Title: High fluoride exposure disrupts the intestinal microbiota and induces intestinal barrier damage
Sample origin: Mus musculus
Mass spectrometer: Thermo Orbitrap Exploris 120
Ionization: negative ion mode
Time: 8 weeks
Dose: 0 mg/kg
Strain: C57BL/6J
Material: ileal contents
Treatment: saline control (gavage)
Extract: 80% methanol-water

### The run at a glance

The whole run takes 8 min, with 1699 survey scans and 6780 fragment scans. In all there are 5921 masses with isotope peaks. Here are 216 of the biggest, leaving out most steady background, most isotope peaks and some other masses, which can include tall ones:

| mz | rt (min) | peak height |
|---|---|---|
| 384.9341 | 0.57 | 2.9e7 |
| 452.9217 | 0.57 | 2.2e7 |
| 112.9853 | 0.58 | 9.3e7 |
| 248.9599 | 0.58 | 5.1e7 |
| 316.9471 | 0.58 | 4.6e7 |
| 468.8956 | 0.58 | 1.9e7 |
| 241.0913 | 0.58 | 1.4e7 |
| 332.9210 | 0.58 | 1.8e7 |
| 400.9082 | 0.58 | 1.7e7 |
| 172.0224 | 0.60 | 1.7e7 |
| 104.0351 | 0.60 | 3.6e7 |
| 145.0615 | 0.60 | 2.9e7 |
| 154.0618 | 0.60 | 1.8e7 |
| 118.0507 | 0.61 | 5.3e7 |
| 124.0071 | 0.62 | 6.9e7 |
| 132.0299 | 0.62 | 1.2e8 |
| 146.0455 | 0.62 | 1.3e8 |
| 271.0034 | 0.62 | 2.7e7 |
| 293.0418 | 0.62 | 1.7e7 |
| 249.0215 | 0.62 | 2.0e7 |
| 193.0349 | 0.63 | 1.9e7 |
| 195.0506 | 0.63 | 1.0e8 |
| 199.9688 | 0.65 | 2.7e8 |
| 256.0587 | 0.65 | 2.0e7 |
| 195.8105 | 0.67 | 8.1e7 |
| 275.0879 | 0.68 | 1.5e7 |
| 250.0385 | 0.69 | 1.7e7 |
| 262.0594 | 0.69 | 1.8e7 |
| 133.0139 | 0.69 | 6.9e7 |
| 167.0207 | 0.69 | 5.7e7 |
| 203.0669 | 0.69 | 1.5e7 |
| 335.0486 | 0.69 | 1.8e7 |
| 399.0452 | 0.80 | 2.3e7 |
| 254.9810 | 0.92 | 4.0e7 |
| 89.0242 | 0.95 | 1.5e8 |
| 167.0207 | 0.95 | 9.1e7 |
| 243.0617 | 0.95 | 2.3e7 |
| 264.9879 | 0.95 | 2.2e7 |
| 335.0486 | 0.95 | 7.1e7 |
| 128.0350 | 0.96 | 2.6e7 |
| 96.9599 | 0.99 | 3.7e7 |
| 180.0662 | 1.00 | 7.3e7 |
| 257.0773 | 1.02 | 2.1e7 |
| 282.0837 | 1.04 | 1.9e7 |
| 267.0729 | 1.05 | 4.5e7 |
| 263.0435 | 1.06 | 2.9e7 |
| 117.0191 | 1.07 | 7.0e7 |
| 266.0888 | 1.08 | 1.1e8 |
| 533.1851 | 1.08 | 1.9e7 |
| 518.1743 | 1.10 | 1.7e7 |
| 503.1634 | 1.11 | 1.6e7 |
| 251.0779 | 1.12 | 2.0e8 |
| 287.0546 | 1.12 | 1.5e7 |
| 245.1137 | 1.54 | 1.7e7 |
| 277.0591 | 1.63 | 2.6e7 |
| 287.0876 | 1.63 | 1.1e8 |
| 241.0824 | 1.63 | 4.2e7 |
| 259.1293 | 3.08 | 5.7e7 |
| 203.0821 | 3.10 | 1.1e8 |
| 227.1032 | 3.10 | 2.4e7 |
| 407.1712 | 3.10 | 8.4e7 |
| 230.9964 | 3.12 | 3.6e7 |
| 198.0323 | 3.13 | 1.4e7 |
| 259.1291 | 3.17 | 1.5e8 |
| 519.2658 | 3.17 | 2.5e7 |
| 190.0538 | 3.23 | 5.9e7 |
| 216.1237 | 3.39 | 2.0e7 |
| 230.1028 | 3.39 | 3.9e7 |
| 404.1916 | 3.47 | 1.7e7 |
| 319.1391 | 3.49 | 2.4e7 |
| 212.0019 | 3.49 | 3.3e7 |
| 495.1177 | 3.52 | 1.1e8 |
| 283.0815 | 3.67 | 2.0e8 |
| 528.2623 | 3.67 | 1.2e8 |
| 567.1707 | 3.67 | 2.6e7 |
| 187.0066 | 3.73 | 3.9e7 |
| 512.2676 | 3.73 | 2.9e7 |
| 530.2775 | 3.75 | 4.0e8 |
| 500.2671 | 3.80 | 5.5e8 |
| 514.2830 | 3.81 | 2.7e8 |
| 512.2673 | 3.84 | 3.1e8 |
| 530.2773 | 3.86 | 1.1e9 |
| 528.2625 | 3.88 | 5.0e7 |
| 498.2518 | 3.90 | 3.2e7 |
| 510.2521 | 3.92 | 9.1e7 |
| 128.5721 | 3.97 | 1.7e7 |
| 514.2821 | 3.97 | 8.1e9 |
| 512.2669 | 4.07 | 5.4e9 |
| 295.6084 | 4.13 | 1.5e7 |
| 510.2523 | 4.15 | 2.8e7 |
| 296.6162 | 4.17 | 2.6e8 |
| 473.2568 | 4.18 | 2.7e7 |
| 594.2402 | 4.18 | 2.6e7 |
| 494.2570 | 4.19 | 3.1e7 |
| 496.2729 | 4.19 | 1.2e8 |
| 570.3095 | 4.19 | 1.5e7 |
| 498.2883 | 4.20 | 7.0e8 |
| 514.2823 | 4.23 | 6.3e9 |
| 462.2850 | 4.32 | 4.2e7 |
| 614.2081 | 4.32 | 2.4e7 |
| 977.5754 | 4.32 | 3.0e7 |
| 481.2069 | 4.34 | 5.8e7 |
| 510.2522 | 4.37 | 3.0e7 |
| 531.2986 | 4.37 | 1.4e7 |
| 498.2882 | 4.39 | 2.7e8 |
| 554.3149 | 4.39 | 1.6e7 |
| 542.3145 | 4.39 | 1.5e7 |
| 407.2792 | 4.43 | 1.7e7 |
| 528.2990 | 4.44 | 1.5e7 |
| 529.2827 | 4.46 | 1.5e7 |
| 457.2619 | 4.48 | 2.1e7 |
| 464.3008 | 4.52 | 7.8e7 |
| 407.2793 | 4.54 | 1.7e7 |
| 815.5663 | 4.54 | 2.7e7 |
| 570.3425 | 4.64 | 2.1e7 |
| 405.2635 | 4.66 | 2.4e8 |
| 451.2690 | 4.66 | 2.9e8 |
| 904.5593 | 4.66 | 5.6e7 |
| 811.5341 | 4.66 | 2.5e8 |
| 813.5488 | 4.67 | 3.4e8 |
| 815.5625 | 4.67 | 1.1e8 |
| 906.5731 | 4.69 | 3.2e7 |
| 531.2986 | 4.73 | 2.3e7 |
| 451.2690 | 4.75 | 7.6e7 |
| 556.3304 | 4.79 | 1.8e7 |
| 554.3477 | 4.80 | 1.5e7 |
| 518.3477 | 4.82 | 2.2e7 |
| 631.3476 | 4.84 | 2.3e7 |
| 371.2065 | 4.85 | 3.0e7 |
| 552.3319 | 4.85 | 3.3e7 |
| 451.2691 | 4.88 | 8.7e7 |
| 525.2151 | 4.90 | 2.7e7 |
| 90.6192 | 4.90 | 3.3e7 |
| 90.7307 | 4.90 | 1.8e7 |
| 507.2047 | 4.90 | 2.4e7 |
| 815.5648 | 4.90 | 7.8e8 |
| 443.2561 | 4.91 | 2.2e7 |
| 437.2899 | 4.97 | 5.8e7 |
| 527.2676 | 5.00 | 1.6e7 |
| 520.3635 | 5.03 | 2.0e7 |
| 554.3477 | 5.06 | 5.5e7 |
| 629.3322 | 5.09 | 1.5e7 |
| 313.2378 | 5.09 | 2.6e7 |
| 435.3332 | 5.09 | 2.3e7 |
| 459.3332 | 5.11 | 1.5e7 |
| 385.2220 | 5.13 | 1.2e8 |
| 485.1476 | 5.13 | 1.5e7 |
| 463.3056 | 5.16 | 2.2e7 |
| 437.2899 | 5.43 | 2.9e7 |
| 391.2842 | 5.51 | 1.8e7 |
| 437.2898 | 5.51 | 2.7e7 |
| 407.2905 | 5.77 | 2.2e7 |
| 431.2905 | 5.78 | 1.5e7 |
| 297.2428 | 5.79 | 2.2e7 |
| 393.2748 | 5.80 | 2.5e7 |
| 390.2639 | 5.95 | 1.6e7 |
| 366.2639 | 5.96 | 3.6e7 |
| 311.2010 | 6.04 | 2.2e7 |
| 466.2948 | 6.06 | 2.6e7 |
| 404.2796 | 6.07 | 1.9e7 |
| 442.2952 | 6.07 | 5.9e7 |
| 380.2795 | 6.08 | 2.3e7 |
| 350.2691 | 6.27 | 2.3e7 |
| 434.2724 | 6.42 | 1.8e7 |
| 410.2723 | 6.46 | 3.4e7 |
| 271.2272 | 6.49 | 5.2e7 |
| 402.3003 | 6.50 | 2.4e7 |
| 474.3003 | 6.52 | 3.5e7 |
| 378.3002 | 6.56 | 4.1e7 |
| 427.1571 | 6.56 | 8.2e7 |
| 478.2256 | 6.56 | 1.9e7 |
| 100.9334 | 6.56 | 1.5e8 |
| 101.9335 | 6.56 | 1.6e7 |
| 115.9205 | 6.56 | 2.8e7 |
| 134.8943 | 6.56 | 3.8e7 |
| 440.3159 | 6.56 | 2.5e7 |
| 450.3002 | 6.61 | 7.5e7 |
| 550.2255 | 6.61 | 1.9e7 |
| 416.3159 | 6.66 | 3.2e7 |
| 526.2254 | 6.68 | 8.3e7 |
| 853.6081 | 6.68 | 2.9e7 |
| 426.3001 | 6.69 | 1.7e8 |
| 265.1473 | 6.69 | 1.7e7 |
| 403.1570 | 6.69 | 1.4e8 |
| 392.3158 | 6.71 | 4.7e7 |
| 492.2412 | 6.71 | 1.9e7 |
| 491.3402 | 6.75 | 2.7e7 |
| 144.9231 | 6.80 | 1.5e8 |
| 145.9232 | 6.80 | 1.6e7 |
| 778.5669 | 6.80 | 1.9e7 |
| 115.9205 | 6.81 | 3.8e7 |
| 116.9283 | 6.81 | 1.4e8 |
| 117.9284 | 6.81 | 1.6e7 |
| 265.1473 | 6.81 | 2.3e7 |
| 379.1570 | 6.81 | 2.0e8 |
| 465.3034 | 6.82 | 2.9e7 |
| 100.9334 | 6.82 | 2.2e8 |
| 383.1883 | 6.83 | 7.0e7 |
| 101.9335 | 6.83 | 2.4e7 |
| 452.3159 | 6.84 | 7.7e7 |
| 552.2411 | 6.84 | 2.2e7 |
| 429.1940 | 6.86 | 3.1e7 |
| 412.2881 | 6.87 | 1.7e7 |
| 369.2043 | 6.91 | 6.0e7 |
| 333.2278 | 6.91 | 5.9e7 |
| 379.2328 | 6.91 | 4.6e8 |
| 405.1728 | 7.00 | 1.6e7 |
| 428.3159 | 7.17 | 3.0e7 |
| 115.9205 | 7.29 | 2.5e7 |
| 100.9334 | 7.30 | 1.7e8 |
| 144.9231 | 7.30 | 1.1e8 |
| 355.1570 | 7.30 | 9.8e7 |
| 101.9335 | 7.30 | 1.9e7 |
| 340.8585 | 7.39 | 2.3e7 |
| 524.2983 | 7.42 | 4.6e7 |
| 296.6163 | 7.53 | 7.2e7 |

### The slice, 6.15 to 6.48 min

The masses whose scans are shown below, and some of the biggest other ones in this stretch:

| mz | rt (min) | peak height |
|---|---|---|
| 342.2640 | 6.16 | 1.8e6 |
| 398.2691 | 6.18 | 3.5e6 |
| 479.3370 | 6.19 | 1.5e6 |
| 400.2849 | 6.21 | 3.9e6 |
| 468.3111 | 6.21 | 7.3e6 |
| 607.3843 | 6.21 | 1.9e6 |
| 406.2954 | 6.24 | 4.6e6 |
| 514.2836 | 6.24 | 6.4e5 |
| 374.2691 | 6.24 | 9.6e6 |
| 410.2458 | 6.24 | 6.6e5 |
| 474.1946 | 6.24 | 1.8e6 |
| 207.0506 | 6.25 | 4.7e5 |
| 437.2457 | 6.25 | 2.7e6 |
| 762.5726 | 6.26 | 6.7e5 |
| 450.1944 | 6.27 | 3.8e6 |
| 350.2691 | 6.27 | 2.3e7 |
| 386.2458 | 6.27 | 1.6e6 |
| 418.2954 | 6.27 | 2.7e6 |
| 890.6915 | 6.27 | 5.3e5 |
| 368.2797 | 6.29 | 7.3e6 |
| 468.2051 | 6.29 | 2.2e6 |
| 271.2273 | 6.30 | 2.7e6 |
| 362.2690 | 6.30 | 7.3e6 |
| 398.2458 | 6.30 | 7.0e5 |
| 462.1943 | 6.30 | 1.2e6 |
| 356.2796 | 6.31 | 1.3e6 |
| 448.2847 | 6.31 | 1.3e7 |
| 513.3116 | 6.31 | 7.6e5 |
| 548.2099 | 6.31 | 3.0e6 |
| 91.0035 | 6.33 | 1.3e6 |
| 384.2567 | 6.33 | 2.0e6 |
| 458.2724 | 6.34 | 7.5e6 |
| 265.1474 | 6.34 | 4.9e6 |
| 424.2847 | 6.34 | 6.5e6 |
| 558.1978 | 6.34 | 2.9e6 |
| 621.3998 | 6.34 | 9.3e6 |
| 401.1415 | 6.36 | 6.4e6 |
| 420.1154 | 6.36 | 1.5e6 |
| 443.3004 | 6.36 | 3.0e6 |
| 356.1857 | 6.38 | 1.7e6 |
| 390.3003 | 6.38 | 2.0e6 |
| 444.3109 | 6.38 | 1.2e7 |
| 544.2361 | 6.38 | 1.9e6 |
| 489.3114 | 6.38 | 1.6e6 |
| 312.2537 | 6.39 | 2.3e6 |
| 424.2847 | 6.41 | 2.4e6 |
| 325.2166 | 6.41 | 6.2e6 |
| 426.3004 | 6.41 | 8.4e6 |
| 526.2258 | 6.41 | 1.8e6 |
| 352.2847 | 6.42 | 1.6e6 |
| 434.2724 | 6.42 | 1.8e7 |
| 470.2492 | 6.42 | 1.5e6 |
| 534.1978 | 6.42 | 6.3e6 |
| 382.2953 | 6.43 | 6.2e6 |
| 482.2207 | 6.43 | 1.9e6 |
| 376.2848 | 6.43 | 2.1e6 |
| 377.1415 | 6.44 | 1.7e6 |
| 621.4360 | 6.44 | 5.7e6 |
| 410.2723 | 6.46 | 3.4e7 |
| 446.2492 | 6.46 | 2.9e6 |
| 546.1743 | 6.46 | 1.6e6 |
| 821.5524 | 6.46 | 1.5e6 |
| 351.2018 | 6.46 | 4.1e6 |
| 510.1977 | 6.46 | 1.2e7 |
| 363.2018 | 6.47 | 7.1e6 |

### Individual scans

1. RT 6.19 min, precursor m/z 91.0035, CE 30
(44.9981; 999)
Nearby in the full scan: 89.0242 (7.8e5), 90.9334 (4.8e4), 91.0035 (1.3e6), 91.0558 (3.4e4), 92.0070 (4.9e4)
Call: Composition C2H3O4-; not identified further.
Assigned peaks: 44.9981 CHO2-

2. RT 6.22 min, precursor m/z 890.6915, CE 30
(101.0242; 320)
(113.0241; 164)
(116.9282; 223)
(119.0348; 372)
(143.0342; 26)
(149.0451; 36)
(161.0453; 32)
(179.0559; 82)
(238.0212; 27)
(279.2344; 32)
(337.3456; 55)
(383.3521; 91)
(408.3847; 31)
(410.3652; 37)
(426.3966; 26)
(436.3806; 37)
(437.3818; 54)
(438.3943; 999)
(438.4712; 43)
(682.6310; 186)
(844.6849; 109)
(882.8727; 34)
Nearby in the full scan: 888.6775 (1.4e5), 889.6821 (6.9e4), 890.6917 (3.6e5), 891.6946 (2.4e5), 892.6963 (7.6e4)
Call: Composition C49H96NO12-; not identified further.
Assigned peaks: 844.6849 C48H94NO10-; 438.3943 C27H52NO3-; 383.3521 C24H47O3-; 179.0559 C6H11O6-; 119.0348 C4H7O4-; 113.0241 C5H5O3-; 101.0242 C4H5O3-

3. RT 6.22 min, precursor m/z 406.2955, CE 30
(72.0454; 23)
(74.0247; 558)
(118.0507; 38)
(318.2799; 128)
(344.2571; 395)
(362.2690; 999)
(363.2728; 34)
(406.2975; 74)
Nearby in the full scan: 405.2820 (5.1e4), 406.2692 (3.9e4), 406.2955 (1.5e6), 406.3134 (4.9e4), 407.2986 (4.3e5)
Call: Ion C24H40NO4-, likely [M-H]- of C24H41NO4; structure open. Likely class: Carboxylic acids and derivatives.
Assigned peaks: 406.2975 C24H40NO4- (precursor); 362.2690 C22H36NO3-; 318.2799 C21H36NO-; 74.0247 C2H4NO2-

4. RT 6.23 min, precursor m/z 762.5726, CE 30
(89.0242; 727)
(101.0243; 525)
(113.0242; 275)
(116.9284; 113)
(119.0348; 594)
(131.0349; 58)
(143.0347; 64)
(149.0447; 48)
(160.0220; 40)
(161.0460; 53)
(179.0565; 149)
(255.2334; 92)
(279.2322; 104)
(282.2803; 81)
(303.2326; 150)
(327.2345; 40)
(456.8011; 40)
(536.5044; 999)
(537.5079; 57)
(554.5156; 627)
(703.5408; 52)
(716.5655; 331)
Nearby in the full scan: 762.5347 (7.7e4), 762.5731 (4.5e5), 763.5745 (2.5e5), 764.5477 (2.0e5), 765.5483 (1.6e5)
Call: Composition C41H80NO11-; not identified further.
Assigned peaks: 716.5655 C40H78NO9-; 554.5156 C34H68NO4-; 536.5044 C34H66NO3-; 303.2326 C20H31O2-; 282.2803 C18H36NO-; 279.2322 C18H31O2-; 255.2334 C16H31O2-; 179.0565 C6H11O6-; 161.0460 C6H9O5-; 149.0447 C5H9O5-; 143.0347 C6H7O4-; 131.0349 C5H7O4-; 119.0348 C4H7O4-; 113.0242 C5H5O3-; 101.0243 C4H5O3-; 89.0242 C3H5O3-

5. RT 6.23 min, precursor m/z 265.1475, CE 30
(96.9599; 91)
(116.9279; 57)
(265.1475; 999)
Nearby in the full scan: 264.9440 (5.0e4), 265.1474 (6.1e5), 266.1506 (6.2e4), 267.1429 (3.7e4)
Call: [M-H]- of C12H26O4S: Dodecyl sulfate, CCCCCCCCCCCCOS(=O)(=O)O, or an isomer much like it.
Assigned peaks: 265.1475 C12H25O4S- (precursor); 96.9599 HO4S-

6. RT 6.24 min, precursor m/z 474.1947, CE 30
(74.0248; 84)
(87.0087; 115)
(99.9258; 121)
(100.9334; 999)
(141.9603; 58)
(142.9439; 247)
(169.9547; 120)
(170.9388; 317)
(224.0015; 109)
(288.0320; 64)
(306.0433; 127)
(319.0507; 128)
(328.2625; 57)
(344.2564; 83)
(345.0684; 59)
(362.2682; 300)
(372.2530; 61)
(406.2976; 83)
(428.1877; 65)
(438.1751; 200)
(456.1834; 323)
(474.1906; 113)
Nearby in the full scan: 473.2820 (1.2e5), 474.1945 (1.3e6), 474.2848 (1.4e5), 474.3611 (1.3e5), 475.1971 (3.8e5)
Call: Losses from the precursor: H2O to 456.1834.

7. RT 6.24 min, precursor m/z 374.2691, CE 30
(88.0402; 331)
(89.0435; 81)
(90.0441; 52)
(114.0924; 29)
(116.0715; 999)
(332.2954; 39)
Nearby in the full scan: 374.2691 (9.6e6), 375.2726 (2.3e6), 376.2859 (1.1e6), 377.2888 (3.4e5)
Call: Composition C23H36NO3-; not identified further.
Assigned peaks: 116.0715 C5H10NO2-; 88.0402 C3H6NO2-

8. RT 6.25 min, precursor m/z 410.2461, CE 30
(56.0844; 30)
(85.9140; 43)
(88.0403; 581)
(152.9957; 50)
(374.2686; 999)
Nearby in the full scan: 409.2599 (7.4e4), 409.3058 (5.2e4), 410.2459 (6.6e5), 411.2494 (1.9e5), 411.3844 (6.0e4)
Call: Tentative composition C23H37ClNO3-.
Assigned peaks: 374.2686 C23H36NO3-; 88.0403 C3H6NO2-

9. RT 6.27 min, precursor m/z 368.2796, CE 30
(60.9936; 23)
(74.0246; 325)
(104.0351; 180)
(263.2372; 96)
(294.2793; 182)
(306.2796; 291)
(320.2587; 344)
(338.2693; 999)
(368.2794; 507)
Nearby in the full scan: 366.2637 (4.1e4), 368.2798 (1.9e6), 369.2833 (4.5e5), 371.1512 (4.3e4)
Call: Ion C21H38NO4-, likely [M-H]- of C21H39NO4; structure open. Likely class: Carboxylic acids and derivatives.
Assigned peaks: 368.2794 C21H38NO4- (precursor); 338.2693 C20H36NO3-; 320.2587 C20H34NO2-; 306.2796 C20H36NO-; 294.2793 C19H36NO-; 263.2372 C18H31O-; 104.0351 C3H6NO3-; 74.0246 C2H4NO2-

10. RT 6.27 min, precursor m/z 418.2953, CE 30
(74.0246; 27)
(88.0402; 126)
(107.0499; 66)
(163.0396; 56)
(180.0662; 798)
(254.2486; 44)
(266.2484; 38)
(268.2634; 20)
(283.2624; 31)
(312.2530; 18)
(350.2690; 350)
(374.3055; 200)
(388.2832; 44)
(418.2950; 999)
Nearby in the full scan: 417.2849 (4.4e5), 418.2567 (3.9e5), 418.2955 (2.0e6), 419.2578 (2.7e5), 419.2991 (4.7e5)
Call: [M-H]- of C25H41NO4; probably Tyr-C16:0, CCCCCCCCCCCCCCCC(=O)NC(Cc1ccc(O)cc1)C(=O)O or a near isomer. Likely class: Carboxylic acids and derivatives.
Assigned peaks: 418.2950 C25H40NO4- (precursor); 374.3055 C24H40NO2-; 350.2690 C21H36NO3-; 266.2484 C17H32NO-; 254.2486 C16H32NO-; 180.0662 C9H10NO3-; 163.0396 C9H7O3-; 107.0499 C7H7O-; 88.0402 C3H6NO2-

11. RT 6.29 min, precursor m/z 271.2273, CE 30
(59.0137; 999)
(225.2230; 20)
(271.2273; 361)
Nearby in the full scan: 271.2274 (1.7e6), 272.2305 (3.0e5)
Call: Composition C16H31O3-; not identified further. Likely class: Fatty Acyls.
Assigned peaks: 271.2273 C16H31O3- (precursor); 59.0137 C2H3O2-

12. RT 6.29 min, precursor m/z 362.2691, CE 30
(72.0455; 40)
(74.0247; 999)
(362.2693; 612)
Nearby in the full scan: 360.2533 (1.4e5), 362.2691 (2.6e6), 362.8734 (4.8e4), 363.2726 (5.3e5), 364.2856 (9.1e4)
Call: A weak lead: FA 20:3 amide of glycine, C22H37NO3, [M-H]-.
Assigned peaks: 362.2693 C22H36NO3- (precursor); 74.0247 C2H4NO2-; 72.0455 C3H6NO-

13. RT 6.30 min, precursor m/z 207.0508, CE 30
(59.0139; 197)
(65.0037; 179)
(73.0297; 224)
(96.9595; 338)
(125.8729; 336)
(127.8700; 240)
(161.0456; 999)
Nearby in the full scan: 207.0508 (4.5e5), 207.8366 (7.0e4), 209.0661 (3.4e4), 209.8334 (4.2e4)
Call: Composition C7H11O7-; not identified further.
Assigned peaks: 161.0456 C6H9O5-; 73.0297 C3H5O2-; 65.0037 C4HO-; 59.0139 C2H3O2-

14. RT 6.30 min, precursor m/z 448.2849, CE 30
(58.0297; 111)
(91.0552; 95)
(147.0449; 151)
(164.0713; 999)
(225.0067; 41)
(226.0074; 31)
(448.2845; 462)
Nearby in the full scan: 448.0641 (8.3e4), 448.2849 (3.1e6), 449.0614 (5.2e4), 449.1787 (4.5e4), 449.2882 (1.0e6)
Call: Composition C29H38NO3-; not identified further. Likely class: Carboxylic acids and derivatives.
Assigned peaks: 448.2845 C29H38NO3- (precursor); 164.0713 C9H10NO2-; 147.0449 C9H7O2-; 91.0552 C7H7-; 58.0297 C2H4NO-

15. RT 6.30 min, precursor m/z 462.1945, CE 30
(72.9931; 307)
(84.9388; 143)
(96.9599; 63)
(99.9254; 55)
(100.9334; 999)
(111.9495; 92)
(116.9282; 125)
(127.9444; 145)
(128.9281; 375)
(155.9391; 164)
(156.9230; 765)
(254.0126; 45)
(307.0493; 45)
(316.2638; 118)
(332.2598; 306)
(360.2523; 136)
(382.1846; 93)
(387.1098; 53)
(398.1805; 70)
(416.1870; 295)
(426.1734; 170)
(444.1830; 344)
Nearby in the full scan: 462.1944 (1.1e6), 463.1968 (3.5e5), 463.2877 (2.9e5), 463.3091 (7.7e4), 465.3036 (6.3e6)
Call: Losses from the precursor: H2O to 444.1830, 2 H2O to 426.1734.

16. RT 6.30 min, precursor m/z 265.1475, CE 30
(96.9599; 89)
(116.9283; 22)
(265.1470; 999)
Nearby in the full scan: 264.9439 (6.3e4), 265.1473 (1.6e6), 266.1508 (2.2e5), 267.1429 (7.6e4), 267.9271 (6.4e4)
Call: [M-H]- of C12H26O4S: Dodecyl sulfate, CCCCCCCCCCCCOS(=O)(=O)O, or an isomer much like it. Likely class: Organic sulfuric acids and derivatives.
Assigned peaks: 265.1470 C12H25O4S- (precursor); 96.9599 HO4S-

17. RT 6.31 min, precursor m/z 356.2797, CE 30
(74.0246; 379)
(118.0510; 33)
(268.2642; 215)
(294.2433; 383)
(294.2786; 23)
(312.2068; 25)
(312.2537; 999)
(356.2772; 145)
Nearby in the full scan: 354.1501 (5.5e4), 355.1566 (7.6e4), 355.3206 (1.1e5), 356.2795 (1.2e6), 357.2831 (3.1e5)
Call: [M-H]- of C20H39NO4; probably Thr-C16:0, CCCCCCCCCCCCCCCC(=O)NC(C(=O)O)C(C)O or a near isomer. Likely class: Carboxylic acids and derivatives.
Assigned peaks: 356.2772 C20H38NO4- (precursor); 312.2537 C18H34NO3-; 294.2433 C18H32NO2-; 268.2642 C17H34NO-; 74.0246 C2H4NO2-

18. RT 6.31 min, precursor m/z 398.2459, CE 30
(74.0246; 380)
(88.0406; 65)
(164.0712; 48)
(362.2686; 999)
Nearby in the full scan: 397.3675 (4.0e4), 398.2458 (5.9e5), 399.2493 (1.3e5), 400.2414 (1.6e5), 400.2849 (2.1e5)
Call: Elutes with scan 12, and together they fit one molecule, C22H37NO3, as [M-H]- there and [M+Cl]- here. So this ion is probably C22H37ClNO3-.
Assigned peaks: 362.2686 C22H36NO3-; 164.0712 C9H10NO2-; 88.0406 C3H6NO2-; 74.0246 C2H4NO2-

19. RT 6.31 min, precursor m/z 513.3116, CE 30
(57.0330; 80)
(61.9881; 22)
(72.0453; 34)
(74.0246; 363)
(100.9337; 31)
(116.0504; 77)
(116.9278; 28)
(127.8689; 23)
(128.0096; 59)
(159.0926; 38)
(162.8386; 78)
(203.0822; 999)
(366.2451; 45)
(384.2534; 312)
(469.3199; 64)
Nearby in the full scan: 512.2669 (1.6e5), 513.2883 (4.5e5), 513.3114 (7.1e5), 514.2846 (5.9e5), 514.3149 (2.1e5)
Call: Tentative composition C33H41N2O3-. Likely class: Carboxylic acids and derivatives.
Assigned peaks: 384.2534 C24H34NO3-; 203.0822 C11H11N2O2-; 116.0504 C8H6N-; 74.0246 C2H4NO2-

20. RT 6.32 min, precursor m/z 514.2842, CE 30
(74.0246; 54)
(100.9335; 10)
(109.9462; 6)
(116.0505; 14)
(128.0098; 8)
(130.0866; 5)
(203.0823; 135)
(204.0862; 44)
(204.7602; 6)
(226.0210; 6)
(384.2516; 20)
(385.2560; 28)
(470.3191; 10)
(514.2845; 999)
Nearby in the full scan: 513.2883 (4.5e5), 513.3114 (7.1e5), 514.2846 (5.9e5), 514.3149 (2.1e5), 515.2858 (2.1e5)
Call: Not annotated.

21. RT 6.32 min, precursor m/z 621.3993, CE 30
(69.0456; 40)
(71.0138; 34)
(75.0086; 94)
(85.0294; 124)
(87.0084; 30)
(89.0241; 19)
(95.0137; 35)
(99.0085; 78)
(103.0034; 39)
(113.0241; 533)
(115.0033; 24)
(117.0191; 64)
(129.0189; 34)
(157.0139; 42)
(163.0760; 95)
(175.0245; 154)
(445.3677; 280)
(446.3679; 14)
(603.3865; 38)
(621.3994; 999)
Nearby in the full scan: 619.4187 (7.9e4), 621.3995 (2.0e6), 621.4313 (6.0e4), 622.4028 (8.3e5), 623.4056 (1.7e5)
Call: Composition C35H57O9-; not identified further.
Assigned peaks: 621.3994 C35H57O9- (precursor); 445.3677 C29H49O3-; 175.0245 C6H7O6-; 163.0760 C10H11O2-; 157.0139 C6H5O5-; 129.0189 C5H5O4-; 117.0191 C4H5O4-; 115.0033 C4H3O4-; 113.0241 C5H5O3-; 103.0034 C3H3O4-; 99.0085 C4H3O3-; 95.0137 C5H3O2-; 87.0084 C3H3O3-; 85.0294 C4H5O2-; 75.0086 C2H3O3-; 71.0138 C3H3O2-

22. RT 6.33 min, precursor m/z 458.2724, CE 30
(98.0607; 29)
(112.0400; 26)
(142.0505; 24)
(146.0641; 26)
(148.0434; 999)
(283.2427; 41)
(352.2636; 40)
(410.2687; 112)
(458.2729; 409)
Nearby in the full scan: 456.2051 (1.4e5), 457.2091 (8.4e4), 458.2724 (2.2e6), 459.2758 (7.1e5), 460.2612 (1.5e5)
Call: Tentative composition C27H40NO3S-.
Assigned peaks: 458.2729 C27H40NO3S- (precursor); 410.2687 C26H36NO3-; 283.2427 C21H31-; 148.0434 C5H10NO2S-

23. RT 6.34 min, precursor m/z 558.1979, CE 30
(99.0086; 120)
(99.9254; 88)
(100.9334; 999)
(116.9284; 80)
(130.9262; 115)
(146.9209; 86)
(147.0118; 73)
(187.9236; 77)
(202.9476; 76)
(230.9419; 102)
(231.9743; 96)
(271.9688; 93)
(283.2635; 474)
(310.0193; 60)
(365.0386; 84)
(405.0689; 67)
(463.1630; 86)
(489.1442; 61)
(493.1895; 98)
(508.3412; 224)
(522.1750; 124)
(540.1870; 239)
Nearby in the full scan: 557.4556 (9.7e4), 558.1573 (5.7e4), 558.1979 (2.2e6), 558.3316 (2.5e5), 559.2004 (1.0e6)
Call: Losses from the precursor: H2O to 540.1870.

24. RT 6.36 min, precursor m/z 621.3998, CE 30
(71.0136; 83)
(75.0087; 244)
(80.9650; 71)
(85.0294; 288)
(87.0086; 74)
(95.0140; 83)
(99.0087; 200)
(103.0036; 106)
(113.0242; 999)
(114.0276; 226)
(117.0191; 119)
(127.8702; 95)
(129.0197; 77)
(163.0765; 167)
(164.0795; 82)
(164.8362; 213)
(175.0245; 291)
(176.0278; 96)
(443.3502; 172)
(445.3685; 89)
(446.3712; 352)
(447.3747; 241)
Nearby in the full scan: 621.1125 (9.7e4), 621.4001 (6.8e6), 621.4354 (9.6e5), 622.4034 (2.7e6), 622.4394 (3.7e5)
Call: Ion C35H57O9-, likely [M-H]- of C35H58O9; structure open.
Assigned peaks: 445.3685 C29H49O3-; 175.0245 C6H7O6-; 163.0765 C10H11O2-; 129.0197 C5H5O4-; 117.0191 C4H5O4-; 113.0242 C5H5O3-; 103.0036 C3H3O4-; 99.0087 C4H3O3-; 95.0140 C5H3O2-; 87.0086 C3H3O3-; 85.0294 C4H5O2-; 75.0087 C2H3O3-; 71.0136 C3H3O2-

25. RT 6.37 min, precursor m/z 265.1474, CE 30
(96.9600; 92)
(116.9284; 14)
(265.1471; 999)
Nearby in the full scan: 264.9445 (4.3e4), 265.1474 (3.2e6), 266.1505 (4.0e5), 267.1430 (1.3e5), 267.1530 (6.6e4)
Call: [M-H]- of C12H26O4S: Dodecyl sulfate, CCCCCCCCCCCCOS(=O)(=O)O, or an isomer much like it. Likely class: Organic sulfuric acids and derivatives.
Assigned peaks: 265.1471 C12H25O4S- (precursor); 96.9600 HO4S-

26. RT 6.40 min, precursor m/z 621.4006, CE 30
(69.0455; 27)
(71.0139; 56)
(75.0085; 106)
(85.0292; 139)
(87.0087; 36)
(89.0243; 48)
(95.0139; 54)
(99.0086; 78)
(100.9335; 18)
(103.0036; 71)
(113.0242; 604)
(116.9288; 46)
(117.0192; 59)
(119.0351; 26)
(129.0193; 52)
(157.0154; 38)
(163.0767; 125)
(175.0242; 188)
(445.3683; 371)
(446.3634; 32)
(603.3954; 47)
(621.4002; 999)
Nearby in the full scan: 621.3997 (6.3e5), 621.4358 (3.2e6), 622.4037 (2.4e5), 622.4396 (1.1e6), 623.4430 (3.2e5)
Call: Composition C35H57O9-; not identified further.
Assigned peaks: 621.4002 C35H57O9- (precursor); 445.3683 C29H49O3-; 175.0242 C6H7O6-; 163.0767 C10H11O2-; 129.0193 C5H5O4-; 119.0351 C4H7O4-; 117.0192 C4H5O4-; 113.0242 C5H5O3-; 103.0036 C3H3O4-; 99.0086 C4H3O3-; 95.0139 C5H3O2-; 89.0243 C3H5O3-; 87.0087 C3H3O3-; 85.0292 C4H5O2-; 75.0085 C2H3O3-; 71.0139 C3H3O2-

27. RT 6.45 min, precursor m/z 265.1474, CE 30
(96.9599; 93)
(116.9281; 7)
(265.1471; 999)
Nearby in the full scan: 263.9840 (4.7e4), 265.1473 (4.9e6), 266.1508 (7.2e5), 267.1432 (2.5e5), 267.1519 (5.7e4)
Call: [M-H]- of C12H26O4S: Dodecyl sulfate, CCCCCCCCCCCCOS(=O)(=O)O, or an isomer much like it. Likely class: Organic sulfuric acids and derivatives.
Assigned peaks: 265.1471 C12H25O4S- (precursor); 96.9599 HO4S-

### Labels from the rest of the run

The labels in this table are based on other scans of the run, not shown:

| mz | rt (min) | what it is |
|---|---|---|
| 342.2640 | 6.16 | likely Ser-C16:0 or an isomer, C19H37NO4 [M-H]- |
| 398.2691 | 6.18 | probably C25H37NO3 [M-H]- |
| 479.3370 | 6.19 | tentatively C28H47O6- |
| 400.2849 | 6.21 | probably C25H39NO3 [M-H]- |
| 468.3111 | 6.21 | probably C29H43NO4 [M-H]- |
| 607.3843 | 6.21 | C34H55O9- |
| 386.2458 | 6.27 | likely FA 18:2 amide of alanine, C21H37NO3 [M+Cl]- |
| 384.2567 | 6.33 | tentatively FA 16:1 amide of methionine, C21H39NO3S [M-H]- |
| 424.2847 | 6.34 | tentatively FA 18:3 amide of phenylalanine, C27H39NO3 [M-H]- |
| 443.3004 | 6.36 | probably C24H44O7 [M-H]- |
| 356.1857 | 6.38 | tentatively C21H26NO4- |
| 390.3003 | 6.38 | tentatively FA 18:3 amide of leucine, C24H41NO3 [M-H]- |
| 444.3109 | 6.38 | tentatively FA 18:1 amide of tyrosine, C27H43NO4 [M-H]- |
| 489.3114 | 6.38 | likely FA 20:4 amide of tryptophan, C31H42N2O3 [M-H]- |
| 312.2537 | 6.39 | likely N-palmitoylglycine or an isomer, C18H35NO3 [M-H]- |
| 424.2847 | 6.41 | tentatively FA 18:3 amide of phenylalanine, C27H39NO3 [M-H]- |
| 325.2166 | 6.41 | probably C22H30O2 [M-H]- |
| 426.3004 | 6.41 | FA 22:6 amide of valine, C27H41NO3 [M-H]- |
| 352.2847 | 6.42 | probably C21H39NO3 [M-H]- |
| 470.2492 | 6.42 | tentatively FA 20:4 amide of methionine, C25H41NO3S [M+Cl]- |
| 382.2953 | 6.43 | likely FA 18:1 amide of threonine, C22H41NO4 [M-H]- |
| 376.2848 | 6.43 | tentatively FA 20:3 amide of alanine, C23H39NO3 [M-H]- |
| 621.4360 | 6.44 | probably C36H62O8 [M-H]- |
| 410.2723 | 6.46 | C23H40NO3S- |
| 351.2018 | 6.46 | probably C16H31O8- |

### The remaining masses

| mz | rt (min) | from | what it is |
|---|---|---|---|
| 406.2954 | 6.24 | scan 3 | probably C24H41NO4 [M-H]- |
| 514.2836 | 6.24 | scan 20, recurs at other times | not assigned (perhaps background, or a peak's tail) |
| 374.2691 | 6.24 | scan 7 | C23H36NO3- |
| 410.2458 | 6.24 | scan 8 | tentatively C23H37ClNO3- |
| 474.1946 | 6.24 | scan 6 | not assigned |
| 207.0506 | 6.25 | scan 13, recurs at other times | C7H11O7- (perhaps background, or a peak's tail) |
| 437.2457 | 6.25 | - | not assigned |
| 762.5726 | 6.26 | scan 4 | C41H80NO11- |
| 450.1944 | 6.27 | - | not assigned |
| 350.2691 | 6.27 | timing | probably [M-H]- of the molecule that gives 386.2458 (likely FA 18:2 amide of alanine) |
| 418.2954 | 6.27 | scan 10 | likely Tyr-C16:0 or an isomer, C25H41NO4 [M-H]- |
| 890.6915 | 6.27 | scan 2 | C49H96NO12- |
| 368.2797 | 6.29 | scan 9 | probably C21H39NO4 [M-H]- |
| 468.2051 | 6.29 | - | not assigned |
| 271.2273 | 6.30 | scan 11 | C16H31O3- |
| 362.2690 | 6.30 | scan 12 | tentatively FA 20:3 amide of glycine, C22H37NO3 [M-H]- |
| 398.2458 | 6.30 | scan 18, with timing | probably [M+Cl]- of the molecule that gives 362.2690 (tentatively FA 20:3 amide of glycine) |
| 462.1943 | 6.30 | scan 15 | not assigned |
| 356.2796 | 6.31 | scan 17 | likely Thr-C16:0 or an isomer, C20H39NO4 [M-H]- |
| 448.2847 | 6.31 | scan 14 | C29H38NO3- |
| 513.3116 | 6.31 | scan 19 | tentatively C33H41N2O3- |
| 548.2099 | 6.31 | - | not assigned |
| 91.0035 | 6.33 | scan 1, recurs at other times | C2H3O4- (perhaps background, or a peak's tail) |
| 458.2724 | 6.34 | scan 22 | tentatively C27H40NO3S- |
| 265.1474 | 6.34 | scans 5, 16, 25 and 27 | Dodecyl sulfate or an isomer, C12H26O4S [M-H]-, usually a lab contaminant |
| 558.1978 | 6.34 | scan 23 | not assigned |
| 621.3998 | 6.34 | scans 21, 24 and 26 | probably C35H58O9 [M-H]- |
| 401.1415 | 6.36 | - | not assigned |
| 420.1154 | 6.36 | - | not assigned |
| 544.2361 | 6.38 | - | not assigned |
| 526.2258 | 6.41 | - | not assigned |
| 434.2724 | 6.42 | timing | probably [M-H]- of the molecule that gives 470.2492 (tentatively FA 20:4 amide of methionine) |
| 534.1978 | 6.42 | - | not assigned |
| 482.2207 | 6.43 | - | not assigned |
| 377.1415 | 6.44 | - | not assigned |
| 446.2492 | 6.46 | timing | probably [M+Cl]- of the molecule that gives 410.2723 (C23H41NO3S) |
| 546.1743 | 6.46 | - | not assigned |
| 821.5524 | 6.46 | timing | probably [2M-H]- of the molecule that gives 410.2723 (C23H41NO3S) |
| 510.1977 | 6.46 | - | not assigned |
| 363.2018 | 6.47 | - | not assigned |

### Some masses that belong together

- At 6.27 min, 2 masses probably come from one molecule, likely FA 18:2 amide of alanine (C21H37NO3): 386.2458 [M+Cl]- and 350.2691 [M-H]-.
- At 6.30 min, 2 masses probably come from one molecule, tentatively FA 20:3 amide of glycine (C22H37NO3): 362.2690 [M-H]- and 398.2458 [M+Cl]-.
- At 6.42 min, 2 masses probably come from one molecule, tentatively FA 20:4 amide of methionine (C25H41NO3S): 470.2492 [M+Cl]- and 434.2724 [M-H]-.
- At 6.46 min, 3 masses probably come from one molecule, C23H41NO3S: 410.2723 [M-H]-, 446.2492 [M+Cl]- and 821.5524 [2M-H]-.